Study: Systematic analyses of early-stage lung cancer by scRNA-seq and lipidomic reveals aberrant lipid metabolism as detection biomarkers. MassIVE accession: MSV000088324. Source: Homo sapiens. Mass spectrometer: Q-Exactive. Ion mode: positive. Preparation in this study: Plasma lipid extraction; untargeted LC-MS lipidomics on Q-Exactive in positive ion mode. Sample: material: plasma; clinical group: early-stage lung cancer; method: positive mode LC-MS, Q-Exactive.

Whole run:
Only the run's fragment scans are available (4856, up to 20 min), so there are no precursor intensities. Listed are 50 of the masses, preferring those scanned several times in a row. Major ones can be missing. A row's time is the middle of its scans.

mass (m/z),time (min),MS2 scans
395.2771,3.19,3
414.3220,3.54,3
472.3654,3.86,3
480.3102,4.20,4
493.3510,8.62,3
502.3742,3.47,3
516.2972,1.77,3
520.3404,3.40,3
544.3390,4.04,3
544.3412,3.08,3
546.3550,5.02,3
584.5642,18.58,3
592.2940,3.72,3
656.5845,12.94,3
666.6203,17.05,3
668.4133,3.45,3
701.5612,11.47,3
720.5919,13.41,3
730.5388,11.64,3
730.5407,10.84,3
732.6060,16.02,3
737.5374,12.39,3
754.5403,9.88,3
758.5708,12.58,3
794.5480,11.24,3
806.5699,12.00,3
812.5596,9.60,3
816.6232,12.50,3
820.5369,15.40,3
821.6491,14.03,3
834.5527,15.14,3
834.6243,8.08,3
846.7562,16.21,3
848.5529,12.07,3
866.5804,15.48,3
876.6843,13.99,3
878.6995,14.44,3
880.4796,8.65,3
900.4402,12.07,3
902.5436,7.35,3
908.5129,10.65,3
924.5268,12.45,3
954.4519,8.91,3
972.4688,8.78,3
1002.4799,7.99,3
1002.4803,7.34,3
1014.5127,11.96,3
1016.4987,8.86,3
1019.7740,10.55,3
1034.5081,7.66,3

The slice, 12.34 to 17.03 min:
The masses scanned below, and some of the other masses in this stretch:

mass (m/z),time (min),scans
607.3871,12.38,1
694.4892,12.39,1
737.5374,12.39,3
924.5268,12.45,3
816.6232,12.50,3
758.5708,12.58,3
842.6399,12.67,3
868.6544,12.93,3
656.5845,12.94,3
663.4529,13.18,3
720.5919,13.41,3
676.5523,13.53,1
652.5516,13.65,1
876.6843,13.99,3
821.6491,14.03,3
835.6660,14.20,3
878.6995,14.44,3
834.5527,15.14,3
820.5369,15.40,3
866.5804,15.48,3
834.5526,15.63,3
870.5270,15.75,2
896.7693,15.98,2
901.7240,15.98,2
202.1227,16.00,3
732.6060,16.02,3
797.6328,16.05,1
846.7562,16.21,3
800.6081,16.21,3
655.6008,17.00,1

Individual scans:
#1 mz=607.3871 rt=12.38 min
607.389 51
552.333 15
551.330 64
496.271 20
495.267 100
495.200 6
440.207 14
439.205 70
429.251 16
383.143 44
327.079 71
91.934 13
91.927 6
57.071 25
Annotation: Mass differences fit C4H8 to 551.330. Low-mass fragments fit 57.071 C4H9+.

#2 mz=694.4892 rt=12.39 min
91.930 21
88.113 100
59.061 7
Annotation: Low-mass fragments fit 88.113 C5H14N+, 59.061 C2H7N2+.

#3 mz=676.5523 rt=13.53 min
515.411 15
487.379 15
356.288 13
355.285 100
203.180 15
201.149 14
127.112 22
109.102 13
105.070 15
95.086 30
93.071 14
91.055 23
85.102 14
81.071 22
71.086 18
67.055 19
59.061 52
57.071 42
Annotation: Level 3: TG 38:4 | C41H70O6 | [M+NH4]+.
Annotated peaks:
- m/z 57.071 C4H9+
- m/z 67.055 C5H7+
- m/z 71.086 C5H11+
- m/z 81.071 C6H9+
- m/z 85.102 C6H13+
- m/z 91.055 C7H7+
- m/z 93.071 C7H9+
- m/z 95.086 C7H11+
- m/z 105.070 C8H9+
- m/z 109.102 C8H13+
- m/z 127.112 C8H15O+
- m/z 201.149 C11H21O3+
- m/z 203.180 C15H23+
- m/z 355.285 C21H39O4+
- m/z 487.379 C31H51O4+
- m/z 515.411 C33H55O4+

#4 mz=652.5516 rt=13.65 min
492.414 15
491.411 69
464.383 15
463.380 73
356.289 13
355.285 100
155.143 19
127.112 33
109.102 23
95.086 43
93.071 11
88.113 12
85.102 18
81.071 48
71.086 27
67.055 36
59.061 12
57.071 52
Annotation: Composition C39H74NO6+; not identified further. Likely class: Glycerolipids.
Annotated peaks:
- m/z 57.071 C4H9+
- m/z 67.055 C5H7+
- m/z 71.086 C5H11+
- m/z 81.071 C6H9+
- m/z 85.102 C6H13+
- m/z 93.071 C7H9+
- m/z 95.086 C7H11+
- m/z 109.102 C8H13+
- m/z 127.112 C8H15O+
- m/z 155.143 C10H19O+
- m/z 355.285 C21H39O4+
- m/z 463.380 C29H51O4+
- m/z 491.411 C31H55O4+

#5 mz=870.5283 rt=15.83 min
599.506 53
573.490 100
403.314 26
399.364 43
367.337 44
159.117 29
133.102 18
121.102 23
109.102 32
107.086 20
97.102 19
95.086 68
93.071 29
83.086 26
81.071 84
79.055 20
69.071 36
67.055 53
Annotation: Tentative composition C47H78NNaO10P+. This ion alone may not settle the call.
Annotated peaks:
- m/z 67.055 C5H7+
- m/z 69.071 C5H9+
- m/z 79.055 C6H7+
- m/z 81.071 C6H9+
- m/z 83.086 C6H11+
- m/z 93.071 C7H9+
- m/z 95.086 C7H11+
- m/z 97.102 C7H13+
- m/z 107.086 C8H11+
- m/z 109.102 C8H13+
- m/z 121.102 C9H13+
- m/z 133.102 C10H13+
- m/z 159.117 C12H15+

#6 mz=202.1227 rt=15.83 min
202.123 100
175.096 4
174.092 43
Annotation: Tentatively 6-ethoxy-2,4-dimethylquinoline, CCOc1ccc2nc(C)cc(C)c2c1 (C13H15NO, [M+H]+).
Structure candidates for C13H15NO [M+H]+, most likely first:
- 6-ethoxy-2,4-dimethylquinoline, CCOc1ccc2nc(C)cc(C)c2c1: 0.66
- something else: 0.34
Annotated peaks:
- m/z 174.092 C11H12NO+ (C2H4 lost)
- m/z 202.123 C13H16NO+ (precursor)

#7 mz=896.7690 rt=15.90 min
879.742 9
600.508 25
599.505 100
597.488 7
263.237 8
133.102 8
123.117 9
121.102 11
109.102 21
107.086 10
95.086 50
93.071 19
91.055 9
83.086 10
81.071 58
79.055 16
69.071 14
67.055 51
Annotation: [M+NH4]+ of TG 54:6, C57H98O6 (rule-based lipid annotation).
Annotated peaks:
- m/z 67.055 C5H7+
- m/z 69.071 C5H9+
- m/z 79.055 C6H7+
- m/z 81.071 C6H9+
- m/z 83.086 C6H11+
- m/z 91.055 C7H7+
- m/z 93.071 C7H9+
- m/z 95.086 C7H11+
- m/z 107.086 C8H11+
- m/z 109.102 C8H13+
- m/z 121.102 C9H13+
- m/z 123.117 C9H15+
- m/z 133.102 C10H13+
- m/z 263.237 C18H31O+
- m/z 597.488 C39H65O4+
- m/z 599.505 C39H67O4+
- m/z 879.742 C57H99O6+ (NH3 lost)

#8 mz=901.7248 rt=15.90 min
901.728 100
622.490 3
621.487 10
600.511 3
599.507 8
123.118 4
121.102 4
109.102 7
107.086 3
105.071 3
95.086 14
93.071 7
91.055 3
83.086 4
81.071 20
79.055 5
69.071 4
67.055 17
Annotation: Appears at about the same time as scan 7, and the two masses fit one molecule, C57H98O6, as [M+NH4]+ there and [M+Na]+ here. That would make the ion C57H98NaO6+.
Annotated peaks:
- m/z 67.055 C5H7+
- m/z 69.071 C5H9+
- m/z 79.055 C6H7+
- m/z 81.071 C6H9+
- m/z 83.086 C6H11+
- m/z 91.055 C7H7+
- m/z 93.071 C7H9+
- m/z 95.086 C7H11+
- m/z 105.071 C8H9+
- m/z 107.086 C8H11+
- m/z 109.102 C8H13+
- m/z 121.102 C9H13+
- m/z 123.118 C9H15+
- m/z 901.728 C57H98NaO6+ (precursor)

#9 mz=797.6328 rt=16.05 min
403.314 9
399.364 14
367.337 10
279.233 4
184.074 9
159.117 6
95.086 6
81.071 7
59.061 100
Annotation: Low-mass fragments fit 159.117 C12H15+, 95.086 C7H11+, 81.071 C6H9+, 59.061 C2H7N2+.

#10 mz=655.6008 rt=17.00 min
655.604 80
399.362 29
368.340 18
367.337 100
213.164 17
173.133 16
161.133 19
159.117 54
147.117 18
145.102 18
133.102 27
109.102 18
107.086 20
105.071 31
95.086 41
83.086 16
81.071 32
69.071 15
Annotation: C44H79O3+; most likely C44H78O3 as [M+H]+. No structure assigned. Likely class: Steroids and steroid derivatives.
Annotated peaks:
- m/z 69.071 C5H9+
- m/z 81.071 C6H9+
- m/z 83.086 C6H11+
- m/z 95.086 C7H11+
- m/z 105.071 C8H9+
- m/z 107.086 C8H11+
- m/z 109.102 C8H13+
- m/z 133.102 C10H13+
- m/z 145.102 C11H13+
- m/z 147.117 C11H15+
- m/z 159.117 C12H15+
- m/z 161.133 C12H17+
- m/z 173.133 C13H17+
- m/z 213.164 C16H21+
- m/z 367.337 C27H43+
- m/z 399.362 C28H47O+
- m/z 655.604 C44H79O3+ (precursor)

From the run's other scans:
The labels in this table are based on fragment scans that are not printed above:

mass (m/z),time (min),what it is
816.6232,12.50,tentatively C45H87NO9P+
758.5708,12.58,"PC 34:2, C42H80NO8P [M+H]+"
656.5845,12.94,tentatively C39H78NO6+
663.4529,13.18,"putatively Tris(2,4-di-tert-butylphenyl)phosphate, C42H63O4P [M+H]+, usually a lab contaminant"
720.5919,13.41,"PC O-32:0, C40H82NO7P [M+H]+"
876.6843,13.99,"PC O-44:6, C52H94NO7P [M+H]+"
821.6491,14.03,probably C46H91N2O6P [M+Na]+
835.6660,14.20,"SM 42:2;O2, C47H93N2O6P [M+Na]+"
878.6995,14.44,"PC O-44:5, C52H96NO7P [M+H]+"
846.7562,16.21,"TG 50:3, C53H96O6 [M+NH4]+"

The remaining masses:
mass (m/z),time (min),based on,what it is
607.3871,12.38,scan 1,unlabelled
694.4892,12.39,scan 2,unlabelled
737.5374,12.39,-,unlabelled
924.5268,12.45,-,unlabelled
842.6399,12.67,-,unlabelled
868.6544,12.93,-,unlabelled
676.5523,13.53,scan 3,"TG 38:4, C41H70O6 [M+NH4]+"
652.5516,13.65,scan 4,C39H74NO6+
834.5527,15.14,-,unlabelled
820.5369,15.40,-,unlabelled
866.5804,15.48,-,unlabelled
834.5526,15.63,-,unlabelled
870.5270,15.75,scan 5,tentatively C47H78NNaO10P+
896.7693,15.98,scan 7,"TG 54:6, C57H98O6 [M+NH4]+"
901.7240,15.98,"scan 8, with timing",probably [M+Na]+ of the molecule that gives 896.7693 (TG 54:6)
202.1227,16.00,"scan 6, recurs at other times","tentatively 6-ethoxy-2,4-dimethylquinoline, C13H15NO [M+H]+ (perhaps background, or a peak's tail)"
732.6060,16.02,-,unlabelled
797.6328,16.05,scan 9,unlabelled
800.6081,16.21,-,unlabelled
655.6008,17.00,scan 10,probably C44H78O3 [M+H]+

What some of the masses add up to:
- At 15.98 min, 2 masses probably come from one molecule, TG 54:6 (C57H98O6): 896.7693 [M+NH4]+ and 901.7240 [M+Na]+.